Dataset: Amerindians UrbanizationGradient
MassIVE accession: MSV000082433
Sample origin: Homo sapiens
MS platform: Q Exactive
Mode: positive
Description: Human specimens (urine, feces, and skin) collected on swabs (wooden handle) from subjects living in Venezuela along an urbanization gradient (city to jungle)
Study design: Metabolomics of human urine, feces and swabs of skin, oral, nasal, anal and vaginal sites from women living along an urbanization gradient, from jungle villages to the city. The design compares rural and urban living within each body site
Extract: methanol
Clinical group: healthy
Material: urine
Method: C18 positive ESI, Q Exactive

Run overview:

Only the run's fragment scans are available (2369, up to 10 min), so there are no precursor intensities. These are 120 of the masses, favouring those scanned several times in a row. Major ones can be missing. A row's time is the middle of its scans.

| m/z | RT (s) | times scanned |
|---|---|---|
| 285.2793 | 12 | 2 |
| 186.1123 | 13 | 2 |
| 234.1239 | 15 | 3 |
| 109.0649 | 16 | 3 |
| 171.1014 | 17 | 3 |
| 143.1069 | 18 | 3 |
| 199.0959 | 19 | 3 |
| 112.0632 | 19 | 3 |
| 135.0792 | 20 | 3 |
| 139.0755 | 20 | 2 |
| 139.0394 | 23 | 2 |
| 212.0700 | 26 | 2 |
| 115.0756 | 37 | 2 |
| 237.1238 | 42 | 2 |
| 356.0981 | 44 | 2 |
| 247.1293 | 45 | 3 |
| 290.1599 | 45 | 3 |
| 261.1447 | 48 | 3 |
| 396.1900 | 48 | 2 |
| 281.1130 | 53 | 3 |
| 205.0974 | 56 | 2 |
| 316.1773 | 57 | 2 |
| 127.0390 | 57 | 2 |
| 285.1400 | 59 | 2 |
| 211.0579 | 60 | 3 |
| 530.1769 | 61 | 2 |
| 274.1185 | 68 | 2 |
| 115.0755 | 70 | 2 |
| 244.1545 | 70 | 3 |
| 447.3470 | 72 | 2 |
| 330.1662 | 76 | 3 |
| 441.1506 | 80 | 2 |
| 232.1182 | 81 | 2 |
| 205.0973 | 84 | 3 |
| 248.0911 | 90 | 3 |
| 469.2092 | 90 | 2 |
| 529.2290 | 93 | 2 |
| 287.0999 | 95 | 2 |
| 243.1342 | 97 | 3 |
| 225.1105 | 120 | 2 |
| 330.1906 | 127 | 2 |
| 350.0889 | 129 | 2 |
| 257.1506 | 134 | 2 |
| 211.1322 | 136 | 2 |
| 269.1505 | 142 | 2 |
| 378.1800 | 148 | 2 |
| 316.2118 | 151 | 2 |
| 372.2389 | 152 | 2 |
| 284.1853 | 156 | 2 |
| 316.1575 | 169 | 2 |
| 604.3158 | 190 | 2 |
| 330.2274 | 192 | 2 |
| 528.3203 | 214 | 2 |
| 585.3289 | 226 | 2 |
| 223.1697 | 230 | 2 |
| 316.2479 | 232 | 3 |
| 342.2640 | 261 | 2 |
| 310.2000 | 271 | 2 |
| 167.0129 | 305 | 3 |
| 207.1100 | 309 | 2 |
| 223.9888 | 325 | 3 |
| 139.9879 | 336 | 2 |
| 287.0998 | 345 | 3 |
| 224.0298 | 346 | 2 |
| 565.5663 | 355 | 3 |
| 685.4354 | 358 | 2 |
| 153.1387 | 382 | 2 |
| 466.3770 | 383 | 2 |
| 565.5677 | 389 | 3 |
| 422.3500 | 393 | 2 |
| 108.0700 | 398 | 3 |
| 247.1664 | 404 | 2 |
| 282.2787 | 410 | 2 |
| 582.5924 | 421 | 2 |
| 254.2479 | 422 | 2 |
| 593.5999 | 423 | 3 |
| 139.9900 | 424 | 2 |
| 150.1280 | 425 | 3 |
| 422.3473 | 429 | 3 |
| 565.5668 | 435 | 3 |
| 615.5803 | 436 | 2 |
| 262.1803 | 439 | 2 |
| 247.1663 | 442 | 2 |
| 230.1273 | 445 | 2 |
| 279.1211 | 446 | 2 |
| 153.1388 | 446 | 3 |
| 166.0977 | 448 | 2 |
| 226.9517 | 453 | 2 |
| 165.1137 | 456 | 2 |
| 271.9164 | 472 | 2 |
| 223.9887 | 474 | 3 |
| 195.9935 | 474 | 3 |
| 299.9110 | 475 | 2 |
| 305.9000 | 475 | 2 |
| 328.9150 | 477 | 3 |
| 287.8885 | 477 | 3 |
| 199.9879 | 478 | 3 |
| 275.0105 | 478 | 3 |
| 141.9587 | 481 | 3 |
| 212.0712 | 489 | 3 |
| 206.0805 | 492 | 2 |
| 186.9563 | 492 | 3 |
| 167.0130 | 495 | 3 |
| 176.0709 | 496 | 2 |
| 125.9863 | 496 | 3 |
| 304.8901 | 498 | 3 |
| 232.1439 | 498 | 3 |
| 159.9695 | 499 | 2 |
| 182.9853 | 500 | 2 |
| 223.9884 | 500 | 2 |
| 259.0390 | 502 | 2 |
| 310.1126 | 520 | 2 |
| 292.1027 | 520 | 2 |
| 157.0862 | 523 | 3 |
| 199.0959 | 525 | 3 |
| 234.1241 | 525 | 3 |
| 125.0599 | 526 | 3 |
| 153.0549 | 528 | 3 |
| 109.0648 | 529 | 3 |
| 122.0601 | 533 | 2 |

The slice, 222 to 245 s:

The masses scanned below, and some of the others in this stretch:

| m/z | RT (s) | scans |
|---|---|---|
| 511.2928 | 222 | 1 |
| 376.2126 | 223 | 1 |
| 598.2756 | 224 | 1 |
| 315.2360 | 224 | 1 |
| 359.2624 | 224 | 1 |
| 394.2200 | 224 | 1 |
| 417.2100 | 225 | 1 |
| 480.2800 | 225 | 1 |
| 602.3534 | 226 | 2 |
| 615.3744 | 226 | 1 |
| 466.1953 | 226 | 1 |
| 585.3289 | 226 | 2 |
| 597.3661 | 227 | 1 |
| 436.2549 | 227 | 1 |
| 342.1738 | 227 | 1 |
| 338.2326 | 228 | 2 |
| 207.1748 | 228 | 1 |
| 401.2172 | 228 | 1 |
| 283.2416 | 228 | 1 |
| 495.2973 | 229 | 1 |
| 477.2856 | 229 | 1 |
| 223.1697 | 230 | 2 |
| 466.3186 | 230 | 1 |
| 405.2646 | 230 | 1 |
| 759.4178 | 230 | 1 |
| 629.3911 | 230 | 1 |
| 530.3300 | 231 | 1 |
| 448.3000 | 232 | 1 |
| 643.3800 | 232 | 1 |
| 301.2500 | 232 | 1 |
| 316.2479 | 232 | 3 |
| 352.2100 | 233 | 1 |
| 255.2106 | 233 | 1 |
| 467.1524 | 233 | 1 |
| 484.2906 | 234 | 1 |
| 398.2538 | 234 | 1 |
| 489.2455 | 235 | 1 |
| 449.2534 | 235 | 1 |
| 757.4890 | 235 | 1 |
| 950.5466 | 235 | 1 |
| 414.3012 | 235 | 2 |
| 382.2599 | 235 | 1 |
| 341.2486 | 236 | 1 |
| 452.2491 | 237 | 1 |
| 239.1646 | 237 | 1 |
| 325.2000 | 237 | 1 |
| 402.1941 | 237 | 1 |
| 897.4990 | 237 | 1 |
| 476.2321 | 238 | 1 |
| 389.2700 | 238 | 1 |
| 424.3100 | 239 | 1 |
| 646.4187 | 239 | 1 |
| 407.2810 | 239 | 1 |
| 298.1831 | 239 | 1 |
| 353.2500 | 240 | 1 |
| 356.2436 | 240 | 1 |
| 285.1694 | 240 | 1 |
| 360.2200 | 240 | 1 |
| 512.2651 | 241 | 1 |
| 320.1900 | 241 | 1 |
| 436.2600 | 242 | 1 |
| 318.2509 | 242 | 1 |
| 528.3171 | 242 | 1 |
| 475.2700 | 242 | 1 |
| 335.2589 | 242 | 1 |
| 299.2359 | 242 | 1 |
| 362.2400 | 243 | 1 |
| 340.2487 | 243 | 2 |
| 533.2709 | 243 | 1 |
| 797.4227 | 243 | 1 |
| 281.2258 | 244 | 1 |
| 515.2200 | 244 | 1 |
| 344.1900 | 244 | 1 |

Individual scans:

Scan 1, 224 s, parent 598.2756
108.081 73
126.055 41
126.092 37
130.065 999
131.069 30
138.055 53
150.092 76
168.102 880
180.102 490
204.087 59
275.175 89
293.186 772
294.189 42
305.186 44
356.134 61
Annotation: Small ions: 150.092 C9H12NO+, 138.055 C7H8NO2+, 130.065 C9H8N+, 108.081 C7H10N+. Commonly read as 130.065 (indole methylene), though other structures fit.

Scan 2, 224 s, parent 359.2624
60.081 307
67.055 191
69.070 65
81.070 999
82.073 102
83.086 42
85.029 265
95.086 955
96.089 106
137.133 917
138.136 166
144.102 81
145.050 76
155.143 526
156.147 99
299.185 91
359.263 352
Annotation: Small ions: 155.143 C10H19O+, 144.102 C7H14NO2+, 137.133 C10H17+, 95.086 C7H11+, 85.029 C4H5O2+, 81.070 C6H9+, 69.070 C5H9+, 67.055 C5H7+, 60.081 C3H10N+. Commonly read as 85.029 (the acylcarnitine marker), though other structures fit.

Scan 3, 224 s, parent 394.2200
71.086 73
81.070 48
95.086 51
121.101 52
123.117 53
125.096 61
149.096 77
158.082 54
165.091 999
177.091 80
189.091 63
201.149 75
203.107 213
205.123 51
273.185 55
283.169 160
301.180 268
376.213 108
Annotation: Ion C21H32NO6+, likely [M+H]+ of C21H31NO6; structure open. Confidence 0.85.
Fragment ions: m/z 71.086 C5H11+; m/z 81.070 C6H9+; m/z 95.086 C7H11+; m/z 121.101 C9H13+; m/z 123.117 C9H15+; m/z 125.096 C8H13O+; m/z 149.096 C10H13O+; m/z 158.082 C7H12NO3+; m/z 165.091 C10H13O2+; m/z 177.091 C11H13O2+; m/z 189.091 C12H13O2+; m/z 201.149 C11H21O3+ loss of C10H11NO3; m/z 203.107 C13H15O2+ loss of C8H17NO4; m/z 205.123 C13H17O2+ loss of C8H15NO4; m/z 273.185 C18H25O2+ loss of C3H7NO4; m/z 283.169 C19H23O2+; m/z 301.180 C19H25O3+ loss of C2H7NO3; m/z 376.213 C21H30NO5+ loss of H2O

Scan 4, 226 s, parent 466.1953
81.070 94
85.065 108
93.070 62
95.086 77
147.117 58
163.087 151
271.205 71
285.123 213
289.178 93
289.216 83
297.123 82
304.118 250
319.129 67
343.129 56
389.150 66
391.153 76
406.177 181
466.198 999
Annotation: Ion C25H28N3O6+, likely [M+H]+ of C25H27N3O6; structure open. Confidence 0.88.
Fragment ions: m/z 81.070 C6H9+; m/z 85.065 C5H9O+; m/z 93.070 C7H9+; m/z 95.086 C7H11+; m/z 147.117 C11H15+; m/z 163.087 C9H11N2O+; m/z 285.123 C16H17N2O3+ loss of C9H11NO3; m/z 289.178 C16H23N3O2+•; m/z 297.123 C17H17N2O3+ loss of C8H11NO3; m/z 304.118 C16H18NO5+ loss of C9H10N2O; m/z 319.129 C16H19N2O5+ loss of C9H9NO; m/z 343.129 C18H19N2O5+ loss of C7H9NO; m/z 389.150 C23H21N2O4+ loss of C2H7NO2; m/z 406.177 C23H24N3O4+ loss of C2H4O2; m/z 466.198 precursor
Ranked candidates for C25H27N3O6 [M+H]+: Uroerythrin, C=CC1=C(C)C(=O)N=C1C=c1[nH]c(=Cc2[nH]c(O)c(C)c2CCC(=O)O)c(CCC(=O)O)c1C: 21%; C=CC1=C(C)C(=Cc2[nH]c(C=C3NC(=O)C(C)=C3CCC(=O)O)c(CCC(=O)O)c2C)NC1=O: 18%; something else: 61%

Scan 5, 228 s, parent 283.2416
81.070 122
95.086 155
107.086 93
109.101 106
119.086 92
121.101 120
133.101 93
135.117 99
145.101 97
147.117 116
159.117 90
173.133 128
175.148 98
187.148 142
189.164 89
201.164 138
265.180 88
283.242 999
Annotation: Formula candidates: C21H31+ 0.74. If C21H31+: peaks explained: 201.164 C15H21+, 189.164 C14H21+, 187.148 C14H19+, 175.148 C13H19+, 173.133 C13H17+, 159.117 C12H15+, 147.117 C11H15+, 145.101 C11H13+, 135.117 C10H15+, 133.101 C10H13+, 121.101 C9H13+, 119.086 C9H11+, 109.101 C8H13+, 107.086 C8H11+, 95.086 C7H11+, 81.070 C6H9+.

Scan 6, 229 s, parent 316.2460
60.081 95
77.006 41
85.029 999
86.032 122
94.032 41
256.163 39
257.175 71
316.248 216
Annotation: Small ions: 85.029 C4H5O2+, 60.081 C3H10N+. Commonly read as 85.029 (the acylcarnitine marker), though other structures fit.

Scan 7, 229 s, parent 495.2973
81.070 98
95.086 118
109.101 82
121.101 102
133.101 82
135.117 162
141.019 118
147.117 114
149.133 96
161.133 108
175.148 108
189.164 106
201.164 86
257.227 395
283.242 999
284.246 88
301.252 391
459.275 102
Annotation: Best ion formula, uncertain: C27H43O8+. A better scan would help confirm this. Confidence 0.77.
Fragment ions: m/z 81.070 C6H9+; m/z 95.086 C7H11+; m/z 109.101 C8H13+; m/z 121.101 C9H13+; m/z 133.101 C10H13+; m/z 135.117 C10H15+; m/z 141.019 C6H5O4+; m/z 147.117 C11H15+; m/z 149.133 C11H17+; m/z 161.133 C12H17+; m/z 175.148 C13H19+; m/z 189.164 C14H21+; m/z 201.164 C15H21+; m/z 257.227 C19H29+; m/z 283.242 C21H31+; m/z 301.252 C21H33O+ loss of C6H10O7; m/z 459.275 C27H39O6+ loss of 2 H2O
Ranked candidates for C27H42O8 [M+H]+: CC(=O)C1CCC2C3CCC4CC(OC5OC(C(=O)O)C(O)C(O)C5O)CCC4(C)C3CCC12C (in silico): 14%; something else: 86%

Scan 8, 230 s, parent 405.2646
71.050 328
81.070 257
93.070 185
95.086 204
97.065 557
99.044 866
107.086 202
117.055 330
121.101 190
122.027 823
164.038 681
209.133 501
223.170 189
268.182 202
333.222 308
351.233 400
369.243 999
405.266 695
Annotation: Ion C24H37O5+, likely [M+H]+ of C24H36O5; structure open. Confidence 0.78.
Fragment ions: m/z 71.050 C4H7O+; m/z 81.070 C6H9+; m/z 93.070 C7H9+; m/z 95.086 C7H11+; m/z 97.065 C6H9O+; m/z 99.044 C5H7O2+; m/z 107.086 C8H11+; m/z 117.055 C5H9O3+; m/z 121.101 C9H13+; m/z 209.133 C16H17+; m/z 223.170 C14H23O2+ loss of C10H14O3; m/z 268.182 C19H24O+•; m/z 333.222 C24H29O+; m/z 351.233 C24H31O2+ loss of 3 H2O; m/z 369.243 C24H33O3+ loss of 2 H2O; m/z 405.266 precursor
Ranked candidates for C24H36O5 [M+H]+: 7alpha,12alpha-dihydroxy-3-oxochol-4-en-24-oate, CC(CCC(=O)O)C1CCC2C3C(O)CC4=CC(=O)CCC4(C)C3CC(O)C12C: 6%; 3alpha,12alpha-Dihydroxy-6-oxo-5beta-chol-7-en-24-oic Acid, CC(CCC(=O)O)C1CCC2C3=CC(=O)C4CC(O)CCC4(C)C3CC(O)C21C: 6%; something else: 88%

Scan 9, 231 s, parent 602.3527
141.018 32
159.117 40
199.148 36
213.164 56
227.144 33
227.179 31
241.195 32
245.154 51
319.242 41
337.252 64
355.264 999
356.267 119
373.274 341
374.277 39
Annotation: The ion is C30H52NO11+. Much of the strong signal is not assigned to this ion.

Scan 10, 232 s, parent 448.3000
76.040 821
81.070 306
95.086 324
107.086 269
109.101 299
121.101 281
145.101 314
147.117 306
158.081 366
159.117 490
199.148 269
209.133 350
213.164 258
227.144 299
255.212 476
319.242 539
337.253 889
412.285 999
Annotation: Small ions: 159.117 C12H15+, 158.081 C7H12NO3+, 147.117 C11H15+, 145.101 C11H13+, 121.101 C9H13+, 109.101 C8H13+, 107.086 C8H11+, 95.086 C7H11+, 81.070 C6H9+, 76.040 C2H6NO2+.

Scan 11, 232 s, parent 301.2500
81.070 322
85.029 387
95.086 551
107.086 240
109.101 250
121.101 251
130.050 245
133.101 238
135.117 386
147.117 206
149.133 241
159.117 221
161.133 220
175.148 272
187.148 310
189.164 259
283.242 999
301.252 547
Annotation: Best ion formula, uncertain: C21H33O+. Confidence 0.80.
Fragment ions: m/z 81.070 C6H9+; m/z 95.086 C7H11+; m/z 107.086 C8H11+ loss of C13H22O; m/z 109.101 C8H13+ loss of C13H20O; m/z 121.101 C9H13+ loss of C12H20O; m/z 133.101 C10H13+ loss of C11H20O; m/z 135.117 C10H15+ loss of C11H18O; m/z 147.117 C11H15+ loss of C10H18O; m/z 149.133 C11H17+ loss of C10H16O; m/z 159.117 C12H15+ loss of C9H18O; m/z 161.133 C12H17+ loss of C9H16O; m/z 175.148 C13H19+ loss of C8H14O; m/z 187.148 C14H19+ loss of C7H14O; m/z 189.164 C14H21+ loss of C7H12O; m/z 283.242 C21H31+ loss of H2O; m/z 301.252 precursor

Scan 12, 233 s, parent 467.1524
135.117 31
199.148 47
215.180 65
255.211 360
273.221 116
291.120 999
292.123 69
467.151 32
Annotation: Ion C20H28NaO11+, likely [M+Na]+ of C20H28O11; structure open. Confidence 0.86.
Fragment ions: m/z 199.148 C15H19+; m/z 215.180 C16H23+; m/z 291.120 C14H20NaO5+ loss of C6H8O6; m/z 467.151 precursor
Ranked candidates for C20H28O11 [M+Na]+: CC12CCC(C(=O)OC3OC(C(=O)O)C(O)C(O)C3O)C(CCC(=O)O)C1CCC2=O: 16%; something else: 84%

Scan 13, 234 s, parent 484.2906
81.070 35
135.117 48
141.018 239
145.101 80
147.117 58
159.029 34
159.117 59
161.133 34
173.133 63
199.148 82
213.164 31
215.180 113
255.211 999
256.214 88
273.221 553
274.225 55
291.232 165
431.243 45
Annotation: [M+NH4]+ of C25H38O8; probably Androsterone glucuronide, CC12CCC3C(CCC4CC(OC5OC(C(=O)O)C(O)C(O)C5O)CCC43C)C1CCC2=O or a near isomer. Confidence 0.75. Likely class: Steroids and steroid derivatives.
Fragment ions: m/z 135.117 C10H15+; m/z 141.018 C6H5O4+; m/z 145.101 C11H13+; m/z 147.117 C11H15+; m/z 159.117 C12H15+; m/z 173.133 C13H17+; m/z 199.148 C15H19+; m/z 215.180 C16H23+; m/z 255.211 C19H27+; m/z 273.221 C19H29O+; m/z 291.232 C19H31O2+ loss of C6H11NO6; m/z 431.243 C25H35O6+ loss of 2 H2O + NH3

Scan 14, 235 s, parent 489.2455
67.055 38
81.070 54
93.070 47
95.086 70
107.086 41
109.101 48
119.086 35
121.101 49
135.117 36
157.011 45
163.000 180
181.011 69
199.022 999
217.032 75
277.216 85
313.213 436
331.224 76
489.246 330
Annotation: Comes out with scan 13, and together they fit one molecule, C25H38O8, as [M+NH4]+ there and [M+Na]+ here. [M+Na]+ of C25H38O8: Androsterone glucuronide, CC12CCC3C(CCC4CC(OC5OC(C(=O)O)C(O)C(O)C5O)CCC43C)C1CCC2=O, or an isomer much like it. Confidence 0.98.
Fragment ions: m/z 81.070 C6H9+; m/z 93.070 C7H9+; m/z 95.086 C7H11+; m/z 107.086 C8H11+; m/z 109.101 C8H13+; m/z 121.101 C9H13+; m/z 157.011 C4H6NaO5+; m/z 163.000 C6H4NaO4+; m/z 181.011 C6H6NaO5+; m/z 199.022 C6H8NaO6+; m/z 217.032 C6H10NaO7+; m/z 277.216 C18H29O2+; m/z 313.213 C19H30NaO2+ loss of C6H8O6; m/z 331.224 C19H32NaO3+ loss of C6H6O5; m/z 489.246 precursor
Ranked candidates for C25H38O8 [M+Na]+: Androsterone glucuronide, CC12CCC3C(CCC4CC(OC5OC(C(=O)O)C(O)C(O)C5O)CCC43C)C1CCC2=O: 49%; 5alpha-dihydrotestosterone 17-O-(beta-glucuronate), CC12CCC(=O)CC1CCC1C2CCC2(C)C(OC3OC(C(=O)O)C(O)C(O)C3O)CCC12: 5%; something else: 46%

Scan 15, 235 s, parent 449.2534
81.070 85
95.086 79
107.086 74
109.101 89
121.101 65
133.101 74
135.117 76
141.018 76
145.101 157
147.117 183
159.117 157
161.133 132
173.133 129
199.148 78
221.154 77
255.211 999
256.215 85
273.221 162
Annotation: Comes out with scan 13, and together they fit one molecule, C25H38O8, as [M+NH4]+ there and [M+H-H2O]+ here. Tentatively Androsterone glucuronide, CC12CCC3C(CCC4CC(OC5OC(C(=O)O)C(O)C(O)C5O)CCC43C)C1CCC2=O or a related isomer (C25H38O8, [M+H-H2O]+). A better scan would help confirm this. Confidence 0.54.
Fragment ions: m/z 81.070 C6H9+; m/z 95.086 C7H11+; m/z 107.086 C8H11+; m/z 109.101 C8H13+; m/z 121.101 C9H13+; m/z 133.101 C10H13+; m/z 135.117 C10H15+; m/z 141.018 C6H5O4+; m/z 145.101 C11H13+; m/z 147.117 C11H15+; m/z 159.117 C12H15+; m/z 161.133 C12H17+; m/z 173.133 C13H17+; m/z 199.148 C15H19+; m/z 221.154 C14H21O2+; m/z 255.211 C19H27+ loss of C6H10O7; m/z 273.221 C19H29O+ loss of C6H8O6

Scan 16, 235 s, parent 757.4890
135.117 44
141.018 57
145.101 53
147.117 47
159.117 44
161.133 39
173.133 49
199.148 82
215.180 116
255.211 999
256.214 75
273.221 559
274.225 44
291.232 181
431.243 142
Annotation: Formula candidates: C44H69O10+ 0.69. If right, neutral C44H68O10, [M+H]+. If C44H69O10+: fragment formulas: 431.243 C25H35O6+, 291.232 C19H31O2+, 273.221 C19H29O+, 255.211 C19H27+, 215.180 C16H23+, 199.148 C15H19+, 173.133 C13H17+, 159.117 C12H15+, 147.117 C11H15+, 145.101 C11H13+, 141.018 C6H5O4+, 135.117 C10H15+.

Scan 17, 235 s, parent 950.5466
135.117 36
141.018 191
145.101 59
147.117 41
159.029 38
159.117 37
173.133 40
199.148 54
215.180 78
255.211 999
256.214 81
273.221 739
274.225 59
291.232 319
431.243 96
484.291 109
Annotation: Comes out with scan 13, and together they fit one molecule, C25H38O8, as [M+NH4]+ there and [2M+NH4]+ here. Tentatively Androsterone glucuronide, CC12CCC3C(CCC4CC(OC5OC(C(=O)O)C(O)C(O)C5O)CCC43C)C1CCC2=O or a related isomer (C25H38O8, [2M+NH4]+). This ion alone may not settle the call. Confidence 0.70.
Fragment ions: m/z 141.018 C6H5O4+; m/z 145.101 C11H13+; m/z 147.117 C11H15+; m/z 173.133 C13H17+; m/z 199.148 C15H19+; m/z 215.180 C16H23+; m/z 255.211 C19H27+; m/z 273.221 C19H29O+; m/z 291.232 C19H31O2+; m/z 431.243 C25H35O6+; m/z 484.291 C25H42NO8+

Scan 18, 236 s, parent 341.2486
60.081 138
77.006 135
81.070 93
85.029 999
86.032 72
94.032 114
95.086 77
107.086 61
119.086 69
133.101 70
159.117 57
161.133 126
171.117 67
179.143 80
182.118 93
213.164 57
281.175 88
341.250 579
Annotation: Best ion formula, uncertain: C23H33O2+. Confidence 0.74.
Fragment ions: m/z 81.070 C6H9+; m/z 85.029 C4H5O2+; m/z 95.086 C7H11+; m/z 107.086 C8H11+; m/z 119.086 C9H11+; m/z 133.101 C10H13+; m/z 159.117 C12H15+ loss of C11H18O2; m/z 161.133 C12H17+ loss of C11H16O2; m/z 171.117 C13H15+ loss of C10H18O2; m/z 179.143 C12H19O+ loss of C11H14O; m/z 213.164 C16H21+ loss of C7H12O2; m/z 341.250 precursor

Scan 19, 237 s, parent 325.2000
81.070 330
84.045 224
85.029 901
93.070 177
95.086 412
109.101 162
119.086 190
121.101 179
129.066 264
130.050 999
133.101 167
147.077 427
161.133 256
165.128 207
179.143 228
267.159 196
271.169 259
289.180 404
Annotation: The ion is C18H29O5+. Confidence 0.99.
Fragment ions: m/z 81.070 C6H9+; m/z 85.029 C4H5O2+; m/z 93.070 C7H9+; m/z 95.086 C7H11+; m/z 109.101 C8H13+; m/z 119.086 C9H11+; m/z 121.101 C9H13+; m/z 133.101 C10H13+ loss of C8H16O5; m/z 161.133 C12H17+ loss of C6H12O5; m/z 165.128 C11H17O+ loss of C7H12O4; m/z 179.143 C12H19O+ loss of C6H10O4; m/z 267.159 C15H23O4+ loss of C3H6O; m/z 271.169 C18H23O2+ loss of 3 H2O; m/z 289.180 C18H25O3+ loss of 2 H2O

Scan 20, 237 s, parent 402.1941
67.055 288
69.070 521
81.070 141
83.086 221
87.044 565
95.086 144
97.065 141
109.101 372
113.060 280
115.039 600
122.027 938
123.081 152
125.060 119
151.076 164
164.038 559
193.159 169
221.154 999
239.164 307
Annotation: Ion C19H32NO6S+, likely [M+H]+ of C19H31NO6S; structure open. Confidence 0.77. Likely class: Carboxylic acids and derivatives.
Fragment ions: m/z 67.055 C5H7+; m/z 69.070 C5H9+; m/z 81.070 C6H9+; m/z 83.086 C6H11+; m/z 87.044 C4H7O2+; m/z 95.086 C7H11+; m/z 97.065 C6H9O+; m/z 109.101 C8H13+; m/z 113.060 C6H9O2+; m/z 115.039 C5H7O3+; m/z 122.027 C3H8NO2S+; m/z 123.081 C8H11O+; m/z 125.060 C7H9O2+; m/z 151.076 C9H11O2+; m/z 164.038 C5H10NO3S+; m/z 193.159 C13H21O+; m/z 221.154 C14H21O2+ loss of C5H11NO4S; m/z 239.164 C14H23O3+ loss of C5H9NO3S

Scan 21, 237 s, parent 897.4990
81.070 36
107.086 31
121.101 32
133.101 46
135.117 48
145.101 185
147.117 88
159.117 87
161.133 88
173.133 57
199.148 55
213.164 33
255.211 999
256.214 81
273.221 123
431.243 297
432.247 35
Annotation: Small ions: 173.133 C13H17+, 161.133 C12H17+, 159.117 C12H15+, 147.117 C11H15+, 145.101 C11H13+.

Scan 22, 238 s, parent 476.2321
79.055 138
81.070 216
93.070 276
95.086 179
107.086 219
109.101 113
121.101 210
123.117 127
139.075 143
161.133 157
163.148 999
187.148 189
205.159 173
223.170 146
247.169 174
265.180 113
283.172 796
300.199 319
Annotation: Losses from the precursor: C6H8O6 to 300.199. Small ions: 163.148 C12H19+, 161.133 C12H17+, 123.117 C9H15+, 121.101 C9H13+, 109.101 C8H13+, 107.086 C8H11+, 95.086 C7H11+, 93.070 C7H9+, 81.070 C6H9+, 79.055 C6H7+. Formula candidates: C22H38NO8S+ 0.35.

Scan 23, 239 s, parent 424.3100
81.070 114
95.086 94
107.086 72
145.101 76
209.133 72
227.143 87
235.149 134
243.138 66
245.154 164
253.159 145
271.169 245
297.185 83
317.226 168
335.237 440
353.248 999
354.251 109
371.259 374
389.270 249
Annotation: Small ions: 145.101 C11H13+, 107.086 C8H11+, 95.086 C7H11+, 81.070 C6H9+.

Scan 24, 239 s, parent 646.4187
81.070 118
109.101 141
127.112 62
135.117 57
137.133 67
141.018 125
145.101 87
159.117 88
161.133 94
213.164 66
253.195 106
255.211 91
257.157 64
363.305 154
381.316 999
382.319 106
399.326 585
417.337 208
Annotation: Ion C33H60NO11+, likely [M+NH4]+ of C33H56O11; structure open.

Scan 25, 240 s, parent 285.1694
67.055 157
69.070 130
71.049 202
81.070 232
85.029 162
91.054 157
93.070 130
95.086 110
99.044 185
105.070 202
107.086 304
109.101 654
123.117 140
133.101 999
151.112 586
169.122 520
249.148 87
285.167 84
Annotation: Best ion formula, uncertain: C15H25O5+. Confidence 0.59.
Fragment ions: m/z 67.055 C5H7+; m/z 69.070 C5H9+; m/z 71.049 C4H7O+; m/z 81.070 C6H9+; m/z 85.029 C4H5O2+; m/z 91.054 C7H7+ loss of C8H18O5; m/z 93.070 C7H9+ loss of C8H16O5; m/z 95.086 C7H11+ loss of C8H14O5; m/z 99.044 C5H7O2+ loss of C10H18O3; m/z 105.070 C8H9+ loss of C7H16O5; m/z 107.086 C8H11+ loss of C7H14O5; m/z 109.101 C8H13+ loss of C7H12O5; m/z 123.117 C9H15+ loss of C6H10O5; m/z 133.101 C10H13+ loss of C5H12O5; m/z 151.112 C10H15O+ loss of C5H10O4; m/z 169.122 C10H17O2+ loss of C5H8O3; m/z 249.148 C15H21O3+ loss of 2 H2O; m/z 285.167 precursor

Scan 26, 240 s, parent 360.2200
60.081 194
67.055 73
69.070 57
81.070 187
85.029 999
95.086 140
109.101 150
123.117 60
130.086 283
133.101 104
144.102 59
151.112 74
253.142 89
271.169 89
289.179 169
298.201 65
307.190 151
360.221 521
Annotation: Best ion formula, uncertain: C18H34NO4S+. Confidence 0.81.
Fragment ions: m/z 60.081 C3H10N+; m/z 67.055 C5H7+; m/z 69.070 C5H9+; m/z 81.070 C6H9+; m/z 85.029 C4H5O2+; m/z 95.086 C7H11+; m/z 109.101 C8H13+; m/z 123.117 C9H15+; m/z 130.086 C6H12NO2+; m/z 133.101 C10H13+; m/z 144.102 C7H14NO2+; m/z 151.112 C10H15O+; m/z 298.201 C16H28NO4+ loss of C2H6S; m/z 360.221 precursor

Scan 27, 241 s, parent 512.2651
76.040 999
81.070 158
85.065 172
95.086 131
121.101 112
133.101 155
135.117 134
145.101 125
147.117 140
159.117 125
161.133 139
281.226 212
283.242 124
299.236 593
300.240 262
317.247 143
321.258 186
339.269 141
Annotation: Formula candidates: C29H38NO7+ 0.82. If C29H38NO7+: peaks explained: 339.269 C24H35O+, 321.258 C24H33+, 317.247 C21H33O2+, 299.236 C21H31O+, 283.242 C21H31+, 281.226 C21H29+, 161.133 C12H17+, 159.117 C12H15+, 147.117 C11H15+, 145.101 C11H13+, 135.117 C10H15+, 133.101 C10H13+, 121.101 C9H13+, 95.086 C7H11+, 85.065 C5H9O+, 81.070 C6H9+, 76.040 C2H6NO2+.

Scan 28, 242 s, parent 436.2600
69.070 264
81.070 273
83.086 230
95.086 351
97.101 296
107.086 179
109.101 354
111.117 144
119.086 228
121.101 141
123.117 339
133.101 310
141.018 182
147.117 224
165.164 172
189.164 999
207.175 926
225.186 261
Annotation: Formula candidates: C26H34N3O3+ 0.60. If right, neutral C26H33N3O3, [M+H]+. If C26H34N3O3+: fragment formulas: 225.186 C14H25O2+, 207.175 C14H23O+, 189.164 C14H21+, 165.164 C12H21+, 147.117 C11H15+, 133.101 C10H13+, 123.117 C9H15+, 121.101 C9H13+, 119.086 C9H11+, 111.117 C8H15+, 109.101 C8H13+, 107.086 C8H11+, 97.101 C7H13+, 95.086 C7H11+, 83.086 C6H11+, 81.070 C6H9+, 69.070 C5H9+.

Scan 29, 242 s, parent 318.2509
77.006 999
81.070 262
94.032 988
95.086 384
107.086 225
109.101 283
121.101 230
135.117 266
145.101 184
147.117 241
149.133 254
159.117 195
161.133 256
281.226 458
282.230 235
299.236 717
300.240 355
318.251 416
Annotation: The ion is C21H33O2+. The selected precursor is its M+1 isotope peak. Confidence 0.97.

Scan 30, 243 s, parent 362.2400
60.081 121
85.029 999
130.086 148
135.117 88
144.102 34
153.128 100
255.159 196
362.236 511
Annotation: Small ions: 135.117 C10H15+, 85.029 C4H5O2+, 60.081 C3H10N+. Commonly read as 85.029 (the acylcarnitine marker), though other structures fit.

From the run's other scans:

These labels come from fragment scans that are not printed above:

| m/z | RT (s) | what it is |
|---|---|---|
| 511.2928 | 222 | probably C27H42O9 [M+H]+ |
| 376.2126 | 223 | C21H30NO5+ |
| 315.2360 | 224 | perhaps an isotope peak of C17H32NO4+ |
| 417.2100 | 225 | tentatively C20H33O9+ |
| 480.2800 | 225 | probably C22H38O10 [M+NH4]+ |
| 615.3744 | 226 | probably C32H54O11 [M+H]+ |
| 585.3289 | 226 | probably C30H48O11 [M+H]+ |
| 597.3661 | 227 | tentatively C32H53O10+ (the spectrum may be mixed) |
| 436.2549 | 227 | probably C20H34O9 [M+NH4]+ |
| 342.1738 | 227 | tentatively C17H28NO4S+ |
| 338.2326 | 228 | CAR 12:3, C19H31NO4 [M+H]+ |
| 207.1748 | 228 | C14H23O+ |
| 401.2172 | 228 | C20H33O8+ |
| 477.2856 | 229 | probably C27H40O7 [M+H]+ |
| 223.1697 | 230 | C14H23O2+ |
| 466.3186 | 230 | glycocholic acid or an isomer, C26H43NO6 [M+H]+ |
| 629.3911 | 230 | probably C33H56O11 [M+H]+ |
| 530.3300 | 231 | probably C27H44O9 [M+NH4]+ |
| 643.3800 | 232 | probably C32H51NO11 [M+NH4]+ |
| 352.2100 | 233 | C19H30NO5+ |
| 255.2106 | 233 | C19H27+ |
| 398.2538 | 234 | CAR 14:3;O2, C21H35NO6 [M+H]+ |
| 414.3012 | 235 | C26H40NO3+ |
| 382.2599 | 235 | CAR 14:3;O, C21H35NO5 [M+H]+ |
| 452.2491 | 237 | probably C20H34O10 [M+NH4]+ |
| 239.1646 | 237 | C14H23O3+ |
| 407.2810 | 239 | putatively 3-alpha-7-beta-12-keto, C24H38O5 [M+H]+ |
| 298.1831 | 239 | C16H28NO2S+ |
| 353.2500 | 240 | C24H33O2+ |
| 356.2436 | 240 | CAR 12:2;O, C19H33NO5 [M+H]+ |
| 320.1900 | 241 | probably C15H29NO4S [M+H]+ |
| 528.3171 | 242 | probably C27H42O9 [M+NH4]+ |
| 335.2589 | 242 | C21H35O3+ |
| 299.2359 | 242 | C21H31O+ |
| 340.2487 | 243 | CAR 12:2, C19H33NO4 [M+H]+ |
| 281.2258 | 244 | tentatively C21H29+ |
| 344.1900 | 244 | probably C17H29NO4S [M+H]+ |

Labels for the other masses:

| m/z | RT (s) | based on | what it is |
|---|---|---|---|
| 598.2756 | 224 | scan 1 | no label |
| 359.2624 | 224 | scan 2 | no label |
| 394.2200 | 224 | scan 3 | probably C21H31NO6 [M+H]+ |
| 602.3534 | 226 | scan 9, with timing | probably [M+NH4]+ of the molecule that gives 585.3289 (C30H48O11) |
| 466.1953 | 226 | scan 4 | probably C25H27N3O6 [M+H]+ |
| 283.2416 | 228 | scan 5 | no label |
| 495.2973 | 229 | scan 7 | tentatively C27H43O8+ |
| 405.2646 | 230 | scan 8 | probably C24H36O5 [M+H]+ |
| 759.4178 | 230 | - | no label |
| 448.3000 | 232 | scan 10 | no label |
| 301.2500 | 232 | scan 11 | tentatively C21H33O+ |
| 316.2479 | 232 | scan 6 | no label |
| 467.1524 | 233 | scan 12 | probably C20H28O11 [M+Na]+ |
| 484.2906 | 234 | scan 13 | likely Androsterone glucuronide or an isomer, C25H38O8 [M+NH4]+ |
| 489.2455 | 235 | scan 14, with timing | probably [M+Na]+ of the molecule that gives 484.2906 (likely Androsterone glucuronide or an isomer) |
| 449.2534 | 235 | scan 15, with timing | probably [M+H-H2O]+ of the molecule that gives 484.2906 (likely Androsterone glucuronide or an isomer) |
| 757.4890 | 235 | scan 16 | no label |
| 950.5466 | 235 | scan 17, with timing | probably [2M+NH4]+ of the molecule that gives 484.2906 (likely Androsterone glucuronide or an isomer) |
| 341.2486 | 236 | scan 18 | tentatively C23H33O2+ |
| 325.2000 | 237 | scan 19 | C18H29O5+ |
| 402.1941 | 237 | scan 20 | probably C19H31NO6S [M+H]+ |
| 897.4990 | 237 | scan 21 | no label |
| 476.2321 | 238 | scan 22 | no label |
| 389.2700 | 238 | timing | probably [M+H-H2O]+ of the molecule that gives 407.2810 (putatively 3-alpha-7-beta-12-keto) |
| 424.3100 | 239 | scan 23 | no label |
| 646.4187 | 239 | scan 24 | probably C33H56O11 [M+NH4]+ |
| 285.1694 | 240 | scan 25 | tentatively C15H25O5+ |
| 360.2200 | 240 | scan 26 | tentatively C18H34NO4S+ |
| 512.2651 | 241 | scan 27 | no label |
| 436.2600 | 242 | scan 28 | no label |
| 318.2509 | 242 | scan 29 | perhaps an isotope peak of C21H33O2+ |
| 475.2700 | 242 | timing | probably [M+H-2H2O]+ of the molecule that gives 528.3171 (C27H42O9) |
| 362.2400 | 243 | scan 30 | no label |
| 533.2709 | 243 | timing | probably [M+Na]+ of the molecule that gives 528.3171 (C27H42O9) |
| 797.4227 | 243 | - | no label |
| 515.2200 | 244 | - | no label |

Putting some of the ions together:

- At 226 s, 2 masses probably come from one molecule, C30H48O11: 585.3289 [M+H]+ and 602.3534 [M+NH4]+.
- At 234 s, 4 masses probably come from one molecule, likely Androsterone glucuronide or an isomer (C25H38O8): 484.2906 [M+NH4]+, 489.2455 [M+Na]+, 449.2534 [M+H-H2O]+ and 950.5466 [2M+NH4]+.
- At 239 s, 2 masses probably come from one molecule, putatively 3-alpha-7-beta-12-keto (C24H38O5): 407.2810 [M+H]+ and 389.2700 [M+H-H2O]+.
- At 242 s, 3 masses probably come from one molecule, C27H42O9: 528.3171 [M+NH4]+, 533.2709 [M+Na]+ and 475.2700 [M+H-2H2O]+.